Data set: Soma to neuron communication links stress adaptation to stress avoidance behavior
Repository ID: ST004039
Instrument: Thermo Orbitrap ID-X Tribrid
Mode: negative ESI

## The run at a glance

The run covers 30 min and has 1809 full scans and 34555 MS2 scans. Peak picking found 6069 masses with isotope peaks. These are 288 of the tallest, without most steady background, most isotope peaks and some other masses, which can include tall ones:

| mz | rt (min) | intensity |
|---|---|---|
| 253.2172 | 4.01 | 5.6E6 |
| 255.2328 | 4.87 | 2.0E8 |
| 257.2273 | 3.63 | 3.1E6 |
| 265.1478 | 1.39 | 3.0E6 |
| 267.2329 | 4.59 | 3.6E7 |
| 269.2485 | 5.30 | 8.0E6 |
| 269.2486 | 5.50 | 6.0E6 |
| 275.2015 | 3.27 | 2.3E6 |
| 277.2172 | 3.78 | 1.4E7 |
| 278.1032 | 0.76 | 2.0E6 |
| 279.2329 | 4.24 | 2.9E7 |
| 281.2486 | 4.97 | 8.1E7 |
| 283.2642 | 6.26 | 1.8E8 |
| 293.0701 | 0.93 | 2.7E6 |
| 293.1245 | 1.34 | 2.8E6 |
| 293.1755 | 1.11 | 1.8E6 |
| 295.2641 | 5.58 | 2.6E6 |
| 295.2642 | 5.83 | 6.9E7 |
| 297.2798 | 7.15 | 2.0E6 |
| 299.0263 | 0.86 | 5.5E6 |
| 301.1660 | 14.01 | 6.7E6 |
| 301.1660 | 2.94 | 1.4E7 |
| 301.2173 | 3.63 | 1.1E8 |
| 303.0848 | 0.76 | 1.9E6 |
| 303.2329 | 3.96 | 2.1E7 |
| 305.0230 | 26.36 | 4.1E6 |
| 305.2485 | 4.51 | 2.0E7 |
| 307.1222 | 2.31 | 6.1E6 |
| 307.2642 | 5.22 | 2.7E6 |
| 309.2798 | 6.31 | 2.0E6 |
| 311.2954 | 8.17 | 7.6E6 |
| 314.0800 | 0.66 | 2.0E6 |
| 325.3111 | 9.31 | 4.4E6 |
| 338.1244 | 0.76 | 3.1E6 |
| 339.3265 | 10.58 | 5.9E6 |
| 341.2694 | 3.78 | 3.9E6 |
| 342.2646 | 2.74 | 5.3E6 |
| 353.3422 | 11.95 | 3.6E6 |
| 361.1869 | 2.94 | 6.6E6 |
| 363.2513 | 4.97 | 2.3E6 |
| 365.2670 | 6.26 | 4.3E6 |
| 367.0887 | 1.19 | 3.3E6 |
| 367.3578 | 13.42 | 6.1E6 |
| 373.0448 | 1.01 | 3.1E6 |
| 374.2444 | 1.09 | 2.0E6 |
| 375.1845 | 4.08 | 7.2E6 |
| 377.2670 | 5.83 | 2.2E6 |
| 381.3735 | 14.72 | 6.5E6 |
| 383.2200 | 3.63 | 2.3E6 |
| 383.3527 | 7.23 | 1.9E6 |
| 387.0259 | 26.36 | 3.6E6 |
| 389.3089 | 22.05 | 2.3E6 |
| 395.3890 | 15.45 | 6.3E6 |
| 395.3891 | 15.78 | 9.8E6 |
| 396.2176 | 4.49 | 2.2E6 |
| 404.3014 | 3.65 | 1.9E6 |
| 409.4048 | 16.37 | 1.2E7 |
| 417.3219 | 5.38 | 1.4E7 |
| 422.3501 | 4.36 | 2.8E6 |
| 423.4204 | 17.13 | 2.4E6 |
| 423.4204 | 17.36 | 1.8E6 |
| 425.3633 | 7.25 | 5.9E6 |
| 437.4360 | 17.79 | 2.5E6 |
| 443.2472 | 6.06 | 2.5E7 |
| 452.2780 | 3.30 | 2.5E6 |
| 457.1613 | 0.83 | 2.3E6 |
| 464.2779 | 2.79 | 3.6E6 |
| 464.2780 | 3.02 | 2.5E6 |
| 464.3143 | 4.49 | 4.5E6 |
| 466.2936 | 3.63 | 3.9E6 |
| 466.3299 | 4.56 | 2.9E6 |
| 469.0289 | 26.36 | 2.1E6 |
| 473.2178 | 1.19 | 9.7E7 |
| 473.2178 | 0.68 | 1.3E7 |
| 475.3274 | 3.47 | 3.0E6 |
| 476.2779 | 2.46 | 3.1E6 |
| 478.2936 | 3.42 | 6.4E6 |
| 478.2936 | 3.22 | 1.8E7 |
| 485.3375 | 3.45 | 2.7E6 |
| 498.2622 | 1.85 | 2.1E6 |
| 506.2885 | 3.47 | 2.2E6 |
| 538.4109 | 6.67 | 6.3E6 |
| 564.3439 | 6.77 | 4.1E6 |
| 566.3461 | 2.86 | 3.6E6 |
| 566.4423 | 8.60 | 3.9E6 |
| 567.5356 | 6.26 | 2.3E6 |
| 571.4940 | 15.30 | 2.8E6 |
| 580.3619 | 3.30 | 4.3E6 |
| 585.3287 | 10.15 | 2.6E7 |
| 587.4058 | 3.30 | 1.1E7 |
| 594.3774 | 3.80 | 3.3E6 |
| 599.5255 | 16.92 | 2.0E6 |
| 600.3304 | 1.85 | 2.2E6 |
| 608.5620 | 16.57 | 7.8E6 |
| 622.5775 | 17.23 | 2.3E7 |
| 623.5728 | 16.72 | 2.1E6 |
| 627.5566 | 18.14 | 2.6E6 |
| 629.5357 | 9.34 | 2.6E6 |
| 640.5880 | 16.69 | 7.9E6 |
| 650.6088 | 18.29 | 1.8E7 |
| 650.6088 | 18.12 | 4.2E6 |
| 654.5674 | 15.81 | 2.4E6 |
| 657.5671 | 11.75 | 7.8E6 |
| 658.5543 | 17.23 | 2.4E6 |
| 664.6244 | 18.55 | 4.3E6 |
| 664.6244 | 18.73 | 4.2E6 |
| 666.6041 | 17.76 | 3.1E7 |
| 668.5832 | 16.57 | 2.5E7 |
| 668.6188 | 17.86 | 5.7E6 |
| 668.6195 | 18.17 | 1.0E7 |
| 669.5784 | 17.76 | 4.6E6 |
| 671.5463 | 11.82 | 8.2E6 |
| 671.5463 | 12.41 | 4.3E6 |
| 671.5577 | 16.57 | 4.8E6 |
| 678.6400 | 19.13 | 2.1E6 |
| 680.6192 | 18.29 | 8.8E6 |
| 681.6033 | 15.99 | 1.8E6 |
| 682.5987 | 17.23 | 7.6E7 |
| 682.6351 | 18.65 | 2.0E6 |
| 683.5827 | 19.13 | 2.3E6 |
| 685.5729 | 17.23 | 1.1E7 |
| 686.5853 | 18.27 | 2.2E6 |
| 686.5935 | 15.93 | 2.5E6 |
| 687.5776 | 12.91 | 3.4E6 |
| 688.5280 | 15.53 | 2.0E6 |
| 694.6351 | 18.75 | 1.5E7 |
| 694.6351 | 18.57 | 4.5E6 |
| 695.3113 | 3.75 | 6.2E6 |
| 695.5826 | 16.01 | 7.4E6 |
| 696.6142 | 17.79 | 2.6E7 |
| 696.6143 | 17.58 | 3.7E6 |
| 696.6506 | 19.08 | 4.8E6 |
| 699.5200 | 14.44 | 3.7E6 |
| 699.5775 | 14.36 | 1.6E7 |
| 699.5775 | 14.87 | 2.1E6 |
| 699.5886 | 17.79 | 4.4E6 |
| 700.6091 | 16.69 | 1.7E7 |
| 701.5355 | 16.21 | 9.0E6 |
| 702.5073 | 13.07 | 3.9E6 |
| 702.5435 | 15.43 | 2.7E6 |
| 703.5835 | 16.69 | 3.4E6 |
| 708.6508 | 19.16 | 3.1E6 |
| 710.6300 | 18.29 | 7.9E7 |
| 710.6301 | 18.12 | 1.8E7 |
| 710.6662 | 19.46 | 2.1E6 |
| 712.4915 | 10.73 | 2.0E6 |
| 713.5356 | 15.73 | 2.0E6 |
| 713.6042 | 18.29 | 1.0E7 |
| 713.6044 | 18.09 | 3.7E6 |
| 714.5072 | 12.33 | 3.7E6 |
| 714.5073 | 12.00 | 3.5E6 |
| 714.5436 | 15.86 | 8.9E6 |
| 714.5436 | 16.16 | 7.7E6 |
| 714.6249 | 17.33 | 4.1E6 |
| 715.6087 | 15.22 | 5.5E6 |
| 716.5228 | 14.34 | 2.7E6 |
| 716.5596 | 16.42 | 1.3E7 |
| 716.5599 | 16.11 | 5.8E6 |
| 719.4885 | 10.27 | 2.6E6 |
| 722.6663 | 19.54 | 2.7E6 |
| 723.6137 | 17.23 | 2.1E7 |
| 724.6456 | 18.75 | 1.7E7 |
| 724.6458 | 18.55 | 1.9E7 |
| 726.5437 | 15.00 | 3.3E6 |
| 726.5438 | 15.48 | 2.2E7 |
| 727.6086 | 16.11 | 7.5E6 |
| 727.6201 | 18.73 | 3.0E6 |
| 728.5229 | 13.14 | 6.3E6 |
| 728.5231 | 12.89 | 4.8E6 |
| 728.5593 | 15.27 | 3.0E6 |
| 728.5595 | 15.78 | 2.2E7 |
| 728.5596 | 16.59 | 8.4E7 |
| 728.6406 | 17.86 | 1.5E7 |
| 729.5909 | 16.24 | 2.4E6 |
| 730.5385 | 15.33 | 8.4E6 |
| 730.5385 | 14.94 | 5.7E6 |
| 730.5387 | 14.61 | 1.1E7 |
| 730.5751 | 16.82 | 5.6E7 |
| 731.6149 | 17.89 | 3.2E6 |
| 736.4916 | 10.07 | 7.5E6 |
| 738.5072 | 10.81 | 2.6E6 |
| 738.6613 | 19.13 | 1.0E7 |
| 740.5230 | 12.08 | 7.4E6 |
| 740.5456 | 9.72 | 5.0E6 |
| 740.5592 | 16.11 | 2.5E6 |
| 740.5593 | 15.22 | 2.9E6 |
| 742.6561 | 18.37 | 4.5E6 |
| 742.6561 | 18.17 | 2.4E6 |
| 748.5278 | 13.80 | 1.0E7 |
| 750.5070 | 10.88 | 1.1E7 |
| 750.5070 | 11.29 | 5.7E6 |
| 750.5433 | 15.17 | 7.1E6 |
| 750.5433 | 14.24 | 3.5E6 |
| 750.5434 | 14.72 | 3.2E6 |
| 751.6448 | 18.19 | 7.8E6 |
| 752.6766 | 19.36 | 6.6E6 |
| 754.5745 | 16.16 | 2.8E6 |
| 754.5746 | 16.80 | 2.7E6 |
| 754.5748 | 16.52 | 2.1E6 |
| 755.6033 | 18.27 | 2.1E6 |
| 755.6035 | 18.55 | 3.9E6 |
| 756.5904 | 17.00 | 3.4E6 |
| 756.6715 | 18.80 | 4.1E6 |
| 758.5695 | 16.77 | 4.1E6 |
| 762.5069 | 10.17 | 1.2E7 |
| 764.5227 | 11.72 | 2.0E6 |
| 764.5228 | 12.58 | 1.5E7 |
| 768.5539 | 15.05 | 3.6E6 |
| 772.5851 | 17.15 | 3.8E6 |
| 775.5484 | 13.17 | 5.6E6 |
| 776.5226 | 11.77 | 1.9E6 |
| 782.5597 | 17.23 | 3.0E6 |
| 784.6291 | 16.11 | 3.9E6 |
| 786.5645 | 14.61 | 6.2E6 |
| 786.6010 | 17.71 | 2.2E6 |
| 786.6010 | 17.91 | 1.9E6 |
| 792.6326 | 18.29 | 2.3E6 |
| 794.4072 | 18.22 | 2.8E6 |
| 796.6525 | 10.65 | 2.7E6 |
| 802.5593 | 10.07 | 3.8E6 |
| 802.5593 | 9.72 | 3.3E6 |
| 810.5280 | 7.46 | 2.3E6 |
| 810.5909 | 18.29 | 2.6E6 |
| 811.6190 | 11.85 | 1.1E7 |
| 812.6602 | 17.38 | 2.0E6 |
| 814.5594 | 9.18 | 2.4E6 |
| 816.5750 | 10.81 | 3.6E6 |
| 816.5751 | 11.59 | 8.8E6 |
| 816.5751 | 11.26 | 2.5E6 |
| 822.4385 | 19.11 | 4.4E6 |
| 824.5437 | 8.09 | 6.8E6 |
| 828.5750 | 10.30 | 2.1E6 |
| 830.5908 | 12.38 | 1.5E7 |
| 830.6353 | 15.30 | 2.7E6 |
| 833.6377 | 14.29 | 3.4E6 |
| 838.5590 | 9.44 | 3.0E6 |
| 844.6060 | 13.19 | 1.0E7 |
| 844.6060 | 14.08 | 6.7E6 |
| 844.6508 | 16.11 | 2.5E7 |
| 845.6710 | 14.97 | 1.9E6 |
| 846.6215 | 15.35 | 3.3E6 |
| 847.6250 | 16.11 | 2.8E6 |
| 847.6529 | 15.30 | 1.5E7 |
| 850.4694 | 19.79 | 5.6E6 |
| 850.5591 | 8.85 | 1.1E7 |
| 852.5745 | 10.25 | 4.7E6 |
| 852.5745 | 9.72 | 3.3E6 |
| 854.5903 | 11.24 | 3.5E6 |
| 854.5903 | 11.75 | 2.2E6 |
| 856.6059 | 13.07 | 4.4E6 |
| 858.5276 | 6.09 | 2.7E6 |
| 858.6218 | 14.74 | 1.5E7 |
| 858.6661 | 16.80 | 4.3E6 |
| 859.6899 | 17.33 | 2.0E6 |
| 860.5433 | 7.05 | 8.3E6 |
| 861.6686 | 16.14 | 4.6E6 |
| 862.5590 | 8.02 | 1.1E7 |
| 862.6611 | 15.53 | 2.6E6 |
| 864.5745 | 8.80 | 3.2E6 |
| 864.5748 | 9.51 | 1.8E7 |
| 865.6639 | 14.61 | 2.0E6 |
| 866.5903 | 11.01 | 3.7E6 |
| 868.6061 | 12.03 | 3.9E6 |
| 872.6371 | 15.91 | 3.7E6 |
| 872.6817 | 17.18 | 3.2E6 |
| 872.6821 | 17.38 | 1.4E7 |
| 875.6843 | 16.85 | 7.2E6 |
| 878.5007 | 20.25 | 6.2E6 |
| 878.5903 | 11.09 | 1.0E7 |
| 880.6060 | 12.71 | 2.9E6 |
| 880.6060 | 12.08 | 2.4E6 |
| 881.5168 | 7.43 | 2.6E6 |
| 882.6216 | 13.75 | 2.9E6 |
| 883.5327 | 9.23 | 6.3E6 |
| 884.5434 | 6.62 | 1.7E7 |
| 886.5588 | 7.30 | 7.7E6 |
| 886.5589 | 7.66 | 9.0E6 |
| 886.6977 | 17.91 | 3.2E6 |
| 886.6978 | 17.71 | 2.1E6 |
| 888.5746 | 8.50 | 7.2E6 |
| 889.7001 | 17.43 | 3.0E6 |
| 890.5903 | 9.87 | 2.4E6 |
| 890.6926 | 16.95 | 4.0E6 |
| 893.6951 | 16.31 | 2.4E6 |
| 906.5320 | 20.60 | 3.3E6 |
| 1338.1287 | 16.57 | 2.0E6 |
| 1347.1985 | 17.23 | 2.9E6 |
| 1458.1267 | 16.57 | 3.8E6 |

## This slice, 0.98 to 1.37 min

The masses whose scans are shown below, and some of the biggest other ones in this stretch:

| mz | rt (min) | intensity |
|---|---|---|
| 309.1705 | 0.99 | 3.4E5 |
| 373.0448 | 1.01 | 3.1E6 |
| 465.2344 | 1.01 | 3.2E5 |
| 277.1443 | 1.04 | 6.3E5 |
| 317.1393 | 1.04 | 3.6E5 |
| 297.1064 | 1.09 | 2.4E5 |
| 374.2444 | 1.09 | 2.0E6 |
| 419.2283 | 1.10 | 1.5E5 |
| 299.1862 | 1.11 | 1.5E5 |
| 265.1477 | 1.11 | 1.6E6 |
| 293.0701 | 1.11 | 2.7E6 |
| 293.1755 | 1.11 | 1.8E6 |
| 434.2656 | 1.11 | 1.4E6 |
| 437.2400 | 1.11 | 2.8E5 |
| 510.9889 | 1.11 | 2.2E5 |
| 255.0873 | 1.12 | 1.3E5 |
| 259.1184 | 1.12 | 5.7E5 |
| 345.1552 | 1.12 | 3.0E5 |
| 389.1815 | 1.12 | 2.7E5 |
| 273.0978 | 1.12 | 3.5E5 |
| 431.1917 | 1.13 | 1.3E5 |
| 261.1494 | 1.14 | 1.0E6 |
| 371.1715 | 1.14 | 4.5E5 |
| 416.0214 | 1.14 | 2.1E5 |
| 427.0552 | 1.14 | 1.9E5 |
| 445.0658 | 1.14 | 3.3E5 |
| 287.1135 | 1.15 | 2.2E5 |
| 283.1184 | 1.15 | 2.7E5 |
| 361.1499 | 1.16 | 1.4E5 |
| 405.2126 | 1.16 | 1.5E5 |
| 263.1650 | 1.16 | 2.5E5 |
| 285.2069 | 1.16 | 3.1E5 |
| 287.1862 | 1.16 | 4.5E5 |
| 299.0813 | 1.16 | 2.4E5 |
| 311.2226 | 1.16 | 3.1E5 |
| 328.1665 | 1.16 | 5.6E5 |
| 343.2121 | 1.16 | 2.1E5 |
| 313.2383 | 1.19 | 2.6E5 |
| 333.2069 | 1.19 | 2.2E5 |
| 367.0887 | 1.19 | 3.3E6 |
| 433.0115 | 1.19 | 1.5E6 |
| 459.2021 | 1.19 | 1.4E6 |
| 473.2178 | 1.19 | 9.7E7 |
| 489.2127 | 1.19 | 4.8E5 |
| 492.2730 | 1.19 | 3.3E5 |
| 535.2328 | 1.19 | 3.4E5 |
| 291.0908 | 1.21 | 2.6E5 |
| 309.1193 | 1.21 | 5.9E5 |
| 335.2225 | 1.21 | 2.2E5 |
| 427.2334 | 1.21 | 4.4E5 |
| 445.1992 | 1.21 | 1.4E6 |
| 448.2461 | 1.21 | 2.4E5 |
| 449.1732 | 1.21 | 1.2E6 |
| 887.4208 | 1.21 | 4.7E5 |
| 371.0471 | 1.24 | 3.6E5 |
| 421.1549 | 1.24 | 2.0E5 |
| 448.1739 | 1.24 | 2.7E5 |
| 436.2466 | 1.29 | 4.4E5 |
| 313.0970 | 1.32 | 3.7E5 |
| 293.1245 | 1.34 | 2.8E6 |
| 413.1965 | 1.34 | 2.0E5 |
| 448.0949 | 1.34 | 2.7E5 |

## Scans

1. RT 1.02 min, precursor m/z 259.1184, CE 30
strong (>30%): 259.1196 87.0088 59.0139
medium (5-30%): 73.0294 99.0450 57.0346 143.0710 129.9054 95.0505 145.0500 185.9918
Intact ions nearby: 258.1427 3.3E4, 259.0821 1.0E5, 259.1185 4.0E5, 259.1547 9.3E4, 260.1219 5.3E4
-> Composition C12H19O6-; not identified further.
Fragment ions:
259.1196 C12H19O6- precursor
145.0500 C6H9O4-
143.0710 C7H11O3-
99.0450 C5H7O2-
95.0505 C6H7O-
87.0088 C3H3O3-
73.0294 C3H5O2-
59.0139 C2H3O2-
57.0346 C3H5O-

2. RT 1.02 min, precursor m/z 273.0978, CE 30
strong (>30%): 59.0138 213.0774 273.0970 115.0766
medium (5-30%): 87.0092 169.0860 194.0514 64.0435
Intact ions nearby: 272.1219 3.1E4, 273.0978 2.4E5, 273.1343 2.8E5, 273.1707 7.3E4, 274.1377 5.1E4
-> Composition C12H17O7-; not identified further.
Fragment ions:
273.0970 C12H17O7- precursor
213.0774 C10H13O5-
115.0766 C6H11O2-
87.0092 C3H3O3-
59.0138 C2H3O2-

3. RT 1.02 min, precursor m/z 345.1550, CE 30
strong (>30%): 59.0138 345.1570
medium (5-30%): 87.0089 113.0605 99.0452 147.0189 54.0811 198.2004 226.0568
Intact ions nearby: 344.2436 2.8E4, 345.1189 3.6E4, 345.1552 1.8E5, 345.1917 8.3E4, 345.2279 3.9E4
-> Composition C16H25O8-; not identified further.
Fragment ions:
345.1570 C16H25O8- precursor
113.0605 C6H9O2-
99.0452 C5H7O2-
87.0089 C3H3O3-
59.0138 C2H3O2-

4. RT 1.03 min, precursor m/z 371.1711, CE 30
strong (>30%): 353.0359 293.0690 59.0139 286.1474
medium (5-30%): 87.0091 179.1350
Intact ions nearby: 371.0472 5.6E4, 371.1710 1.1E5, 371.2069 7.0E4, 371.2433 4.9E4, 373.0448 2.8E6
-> Best ion formula, uncertain: C18H27O8-. Another ion of the same compound would help confirm this. Some main peaks are unassigned, so the spectrum may be mixed. The spectrum may be mixed.

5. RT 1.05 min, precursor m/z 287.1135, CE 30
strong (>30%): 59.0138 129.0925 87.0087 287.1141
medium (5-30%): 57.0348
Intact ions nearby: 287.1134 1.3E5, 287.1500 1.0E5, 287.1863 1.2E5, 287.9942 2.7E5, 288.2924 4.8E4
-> Best ion formula, uncertain: C13H19O7-. A better scan would help confirm this. The spectrum may be mixed.
Fragment ions:
287.1141 C13H19O7- precursor
129.0925 C7H13O2-
87.0087 C3H3O3-
59.0138 C2H3O2-
57.0348 C3H5O-

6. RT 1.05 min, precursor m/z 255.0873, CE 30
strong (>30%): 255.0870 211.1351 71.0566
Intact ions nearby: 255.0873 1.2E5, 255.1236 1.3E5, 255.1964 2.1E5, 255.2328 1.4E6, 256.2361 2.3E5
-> Composition C12H15O6-; not identified further. A better scan would help confirm this. The spectrum may be mixed.

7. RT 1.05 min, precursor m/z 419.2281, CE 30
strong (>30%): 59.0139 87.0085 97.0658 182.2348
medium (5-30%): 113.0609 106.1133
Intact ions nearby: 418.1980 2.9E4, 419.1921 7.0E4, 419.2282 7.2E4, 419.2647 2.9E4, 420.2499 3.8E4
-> Best ion formula, uncertain: C20H35O9-. The spectrum may be mixed.
Fragment ions:
113.0609 C6H9O2-
97.0658 C6H9O-
87.0085 C3H3O3-
59.0139 C2H3O2-

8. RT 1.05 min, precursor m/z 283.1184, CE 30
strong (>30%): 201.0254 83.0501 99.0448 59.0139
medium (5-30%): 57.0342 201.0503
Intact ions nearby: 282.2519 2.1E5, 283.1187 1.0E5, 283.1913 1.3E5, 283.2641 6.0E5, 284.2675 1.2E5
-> Best ion formula, uncertain: C14H19O6-. A better scan would help confirm this. The spectrum may be mixed.
Fragment ions:
99.0448 C5H7O2-
83.0501 C5H7O-
59.0139 C2H3O2-
57.0342 C3H5O-

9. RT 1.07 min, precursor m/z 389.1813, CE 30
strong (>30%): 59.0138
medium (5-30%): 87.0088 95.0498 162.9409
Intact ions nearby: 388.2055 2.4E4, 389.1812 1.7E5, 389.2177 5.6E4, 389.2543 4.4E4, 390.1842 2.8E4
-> Composition C18H29O9-; not identified further.
Fragment ions:
95.0498 C6H7O-
87.0088 C3H3O3-
59.0138 C2H3O2-

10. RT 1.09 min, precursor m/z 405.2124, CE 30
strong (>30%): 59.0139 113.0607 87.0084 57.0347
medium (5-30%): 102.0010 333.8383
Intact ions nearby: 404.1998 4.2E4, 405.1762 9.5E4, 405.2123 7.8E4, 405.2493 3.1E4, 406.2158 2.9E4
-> Composition C19H33O9-; not identified further.
Fragment ions:
113.0607 C6H9O2-
87.0084 C3H3O3-
59.0139 C2H3O2-
57.0347 C3H5O-

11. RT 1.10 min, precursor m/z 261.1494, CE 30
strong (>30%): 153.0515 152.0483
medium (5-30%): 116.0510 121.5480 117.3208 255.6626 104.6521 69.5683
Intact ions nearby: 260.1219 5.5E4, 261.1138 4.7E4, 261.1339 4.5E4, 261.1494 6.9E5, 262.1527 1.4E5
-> Composition C16H21O3-; not identified further. A better scan would help confirm this. Some main peaks are unassigned, so the spectrum may be mixed.

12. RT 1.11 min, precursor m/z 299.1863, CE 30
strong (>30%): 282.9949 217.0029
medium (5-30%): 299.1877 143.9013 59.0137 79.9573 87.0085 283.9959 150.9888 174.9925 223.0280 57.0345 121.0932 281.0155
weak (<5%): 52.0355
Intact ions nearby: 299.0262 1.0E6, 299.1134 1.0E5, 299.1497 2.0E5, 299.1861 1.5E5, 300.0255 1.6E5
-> Best ion formula, uncertain: C16H27O5-. Another ion of the same compound would help confirm this. The spectrum may be mixed.

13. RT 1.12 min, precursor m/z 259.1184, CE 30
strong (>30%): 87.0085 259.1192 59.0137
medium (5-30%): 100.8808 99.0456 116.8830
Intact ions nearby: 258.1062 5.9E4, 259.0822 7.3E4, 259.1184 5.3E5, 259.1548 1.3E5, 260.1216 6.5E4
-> Composition C12H19O6-; not identified further.
Fragment ions:
259.1192 C12H19O6- precursor
99.0456 C5H7O2-
87.0085 C3H3O3-
59.0137 C2H3O2-

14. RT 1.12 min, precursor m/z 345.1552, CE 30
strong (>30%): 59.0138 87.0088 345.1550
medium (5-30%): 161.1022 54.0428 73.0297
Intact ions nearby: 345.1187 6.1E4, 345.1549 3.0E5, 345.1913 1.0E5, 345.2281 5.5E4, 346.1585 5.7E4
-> Best ion formula, uncertain: C16H25O8-.
Fragment ions:
345.1550 C16H25O8- precursor
87.0088 C3H3O3-
73.0297 C3H5O2-
59.0138 C2H3O2-

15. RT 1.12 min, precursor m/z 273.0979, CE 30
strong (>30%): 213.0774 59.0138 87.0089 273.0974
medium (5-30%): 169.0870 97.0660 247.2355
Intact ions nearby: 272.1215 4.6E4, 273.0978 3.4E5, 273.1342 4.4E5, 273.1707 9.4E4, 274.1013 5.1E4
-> Composition C12H17O7-; not identified further.
Fragment ions:
273.0974 C12H17O7- precursor
213.0774 C10H13O5-
169.0870 C9H13O3-
97.0660 C6H9O-
87.0089 C3H3O3-
59.0138 C2H3O2-

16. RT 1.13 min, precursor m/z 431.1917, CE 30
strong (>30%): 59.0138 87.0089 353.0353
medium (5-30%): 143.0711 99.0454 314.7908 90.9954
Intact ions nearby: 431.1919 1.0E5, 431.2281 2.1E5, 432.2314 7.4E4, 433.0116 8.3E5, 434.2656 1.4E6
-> Composition C20H31O10-; not identified further. A better scan would help confirm this. The spectrum may be mixed.
Fragment ions:
143.0711 C7H11O3-
99.0454 C5H7O2-
87.0089 C3H3O3-
59.0138 C2H3O2-

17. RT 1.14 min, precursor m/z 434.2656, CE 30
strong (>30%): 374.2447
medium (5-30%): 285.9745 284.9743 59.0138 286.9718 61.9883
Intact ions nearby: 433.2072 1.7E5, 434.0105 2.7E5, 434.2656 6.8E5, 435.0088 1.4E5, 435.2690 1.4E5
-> Ion C23H36N3O5-, likely [M+CH3COO]- of C21H33N3O3; structure open. Class: Benzene and substituted derivatives.
Candidates for C21H33N3O3 [M+CH3COO]-, with the chance of each:
CC(C)(C)C(=O)Nc1cc(NC(=O)C(C)(C)C)cc(NC(=O)C(C)(C)C)c1 (49%)
N-[3,5-bis(3-methylbutanoylamino)phenyl]-3-methylbutanamide, CC(C)CC(=O)Nc1cc(NC(=O)CC(C)C)cc(NC(=O)CC(C)C)c1 (4%)
other (47%)
Fragment ions:
374.2447 C21H32N3O3-
59.0138 C2H3O2-

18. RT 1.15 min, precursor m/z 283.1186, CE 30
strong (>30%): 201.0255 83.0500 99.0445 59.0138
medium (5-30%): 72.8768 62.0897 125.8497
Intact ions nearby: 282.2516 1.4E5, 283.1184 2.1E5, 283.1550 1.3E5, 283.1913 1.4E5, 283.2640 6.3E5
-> Best ion formula, uncertain: C14H19O6-. A better scan would help confirm this. The spectrum may be mixed.

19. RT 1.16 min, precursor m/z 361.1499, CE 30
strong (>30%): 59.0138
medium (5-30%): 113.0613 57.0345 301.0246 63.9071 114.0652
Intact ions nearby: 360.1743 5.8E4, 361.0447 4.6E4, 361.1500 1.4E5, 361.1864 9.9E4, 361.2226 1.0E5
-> Best ion formula, uncertain: C16H25O9-. A better scan would help confirm this. The spectrum may be mixed.
Fragment ions:
113.0613 C6H9O2-
59.0138 C2H3O2-
57.0345 C3H5O-

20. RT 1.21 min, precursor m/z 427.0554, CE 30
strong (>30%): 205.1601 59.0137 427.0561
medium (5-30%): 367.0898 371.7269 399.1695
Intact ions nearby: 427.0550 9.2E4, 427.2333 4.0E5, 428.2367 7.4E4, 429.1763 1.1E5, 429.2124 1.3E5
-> Ranked ion formulas (unconfirmed): C14H21O11P2- 0.26. The spectrum may be mixed.

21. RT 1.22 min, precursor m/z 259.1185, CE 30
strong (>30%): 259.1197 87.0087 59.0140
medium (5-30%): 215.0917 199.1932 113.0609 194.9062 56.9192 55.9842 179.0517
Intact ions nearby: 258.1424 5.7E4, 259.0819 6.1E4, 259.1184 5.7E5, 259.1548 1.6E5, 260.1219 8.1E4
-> Ion C12H19O6-, likely [M-H]- of C12H20O6; structure open.
Fragment ions:
259.1197 C12H19O6- precursor
215.0917 C10H15O5-
113.0609 C6H9O2-
87.0087 C3H3O3-
59.0140 C2H3O2-

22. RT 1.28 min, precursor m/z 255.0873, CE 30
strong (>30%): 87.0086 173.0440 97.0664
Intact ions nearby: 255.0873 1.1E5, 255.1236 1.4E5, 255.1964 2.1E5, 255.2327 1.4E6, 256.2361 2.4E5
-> Composition C12H15O6-; not identified further.
Fragment ions:
97.0664 C6H9O-
87.0086 C3H3O3-

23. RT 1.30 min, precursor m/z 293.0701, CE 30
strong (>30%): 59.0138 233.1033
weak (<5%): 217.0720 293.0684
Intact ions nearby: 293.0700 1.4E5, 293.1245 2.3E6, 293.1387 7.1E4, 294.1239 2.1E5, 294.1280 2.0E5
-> Ranked ion formulas (unconfirmed): C11H17O7S- 0.63. The first would be C11H18O7S as [M-H]-. Assuming C11H17O7S-: fragment formulas: 233.1033 C10H17O6-, 217.0720 C9H13O6-, 59.0138 C2H3O2-. The spectrum may be mixed.

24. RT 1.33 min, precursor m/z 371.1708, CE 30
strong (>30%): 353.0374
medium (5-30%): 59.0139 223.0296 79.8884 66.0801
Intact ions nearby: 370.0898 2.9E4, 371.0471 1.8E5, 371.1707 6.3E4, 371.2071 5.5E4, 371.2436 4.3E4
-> Best ion formula, uncertain: C18H27O8-. A better scan would help confirm this. Some main peaks are unassigned, so the spectrum may be mixed. The spectrum may be mixed.

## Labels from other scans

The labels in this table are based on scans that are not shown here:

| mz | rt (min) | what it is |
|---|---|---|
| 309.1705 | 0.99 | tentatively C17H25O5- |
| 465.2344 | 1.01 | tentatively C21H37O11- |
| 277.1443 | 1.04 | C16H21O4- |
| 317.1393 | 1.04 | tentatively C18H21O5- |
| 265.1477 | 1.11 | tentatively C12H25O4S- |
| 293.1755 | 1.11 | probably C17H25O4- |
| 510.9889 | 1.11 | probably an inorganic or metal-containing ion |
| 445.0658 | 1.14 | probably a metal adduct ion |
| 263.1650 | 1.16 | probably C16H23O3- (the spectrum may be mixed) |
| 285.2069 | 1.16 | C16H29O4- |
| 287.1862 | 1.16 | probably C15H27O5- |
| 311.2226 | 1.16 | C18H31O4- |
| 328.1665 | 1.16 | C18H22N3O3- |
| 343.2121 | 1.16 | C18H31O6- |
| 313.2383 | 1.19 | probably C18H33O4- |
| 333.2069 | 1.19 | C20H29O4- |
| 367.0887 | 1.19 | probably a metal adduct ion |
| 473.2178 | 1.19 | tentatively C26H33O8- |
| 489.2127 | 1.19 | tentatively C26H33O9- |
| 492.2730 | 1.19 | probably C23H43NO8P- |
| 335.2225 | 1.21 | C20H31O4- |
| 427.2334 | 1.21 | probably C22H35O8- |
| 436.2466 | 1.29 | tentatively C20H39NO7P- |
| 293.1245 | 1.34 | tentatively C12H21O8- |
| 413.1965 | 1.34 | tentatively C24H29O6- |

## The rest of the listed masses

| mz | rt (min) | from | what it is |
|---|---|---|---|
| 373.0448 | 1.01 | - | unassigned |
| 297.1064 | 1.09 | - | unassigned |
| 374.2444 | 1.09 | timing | probably [M-H]- of the molecule that gives 434.2656 (C21H33N3O3) |
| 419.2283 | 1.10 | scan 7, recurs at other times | tentatively C20H35O9- (the spectrum may be mixed) (perhaps background, or a peak's tail) |
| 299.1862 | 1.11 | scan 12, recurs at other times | tentatively C16H27O5- (the spectrum may be mixed) (perhaps background, or a peak's tail) |
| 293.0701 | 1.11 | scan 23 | unassigned |
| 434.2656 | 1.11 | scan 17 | probably C21H33N3O3 [M+CH3COO]- |
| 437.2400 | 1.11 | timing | probably [M+NO3]- of the molecule that gives 434.2656 (C21H33N3O3) |
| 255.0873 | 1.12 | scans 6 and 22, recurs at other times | probably C12H15O6- (the spectrum may be mixed) (perhaps background, or a peak's tail) |
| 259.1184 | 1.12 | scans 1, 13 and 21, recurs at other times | probably C12H20O6 [M-H]- (perhaps background, or a peak's tail) |
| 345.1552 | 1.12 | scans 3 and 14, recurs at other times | C16H25O8- (perhaps background, or a peak's tail) |
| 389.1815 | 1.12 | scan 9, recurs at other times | C18H29O9- (perhaps background, or a peak's tail) |
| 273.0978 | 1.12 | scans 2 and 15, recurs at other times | C12H17O7- (perhaps background, or a peak's tail) |
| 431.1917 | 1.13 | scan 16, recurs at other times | probably C20H31O10- (the spectrum may be mixed) (perhaps background, or a peak's tail) |
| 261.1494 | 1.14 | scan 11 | probably C16H21O3- (the spectrum may be mixed) |
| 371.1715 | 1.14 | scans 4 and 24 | tentatively C18H27O8- (the spectrum may be mixed) |
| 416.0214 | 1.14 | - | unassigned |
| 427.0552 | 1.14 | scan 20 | unassigned |
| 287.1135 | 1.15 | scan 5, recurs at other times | tentatively C13H19O7- (the spectrum may be mixed) (perhaps background, or a peak's tail) |
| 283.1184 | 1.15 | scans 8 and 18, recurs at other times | tentatively C14H19O6- (the spectrum may be mixed) (perhaps background, or a peak's tail) |
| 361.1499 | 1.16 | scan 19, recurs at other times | tentatively C16H25O9- (the spectrum may be mixed) (perhaps background, or a peak's tail) |
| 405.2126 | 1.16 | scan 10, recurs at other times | C19H33O9- (perhaps background, or a peak's tail) |
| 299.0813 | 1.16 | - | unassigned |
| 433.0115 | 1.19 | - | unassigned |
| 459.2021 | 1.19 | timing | probably [M+HCOO]- of the molecule that gives 473.2178 (tentatively C24H30O6) |
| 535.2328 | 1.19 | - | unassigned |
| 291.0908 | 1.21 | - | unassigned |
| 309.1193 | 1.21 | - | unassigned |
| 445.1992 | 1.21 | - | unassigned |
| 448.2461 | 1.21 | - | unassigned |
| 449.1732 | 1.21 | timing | probably [M+Cl]- of the molecule that gives 473.2178 (tentatively C24H30O6) |
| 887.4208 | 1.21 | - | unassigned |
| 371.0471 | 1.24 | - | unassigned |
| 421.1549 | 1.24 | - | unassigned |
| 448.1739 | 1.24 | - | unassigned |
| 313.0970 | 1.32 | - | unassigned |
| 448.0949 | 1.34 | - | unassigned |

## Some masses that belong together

- At 1.11 min, 3 masses probably come from one molecule, C21H33N3O3: 434.2656 [M+CH3COO]-, 374.2444 [M-H]- and 437.2400 [M+NO3]-.
- At 1.19 min, 3 masses probably come from one molecule, C24H30O6: 473.2178 [M+CH3COO]-, 459.2021 [M+HCOO]- and 449.1732 [M+Cl]-.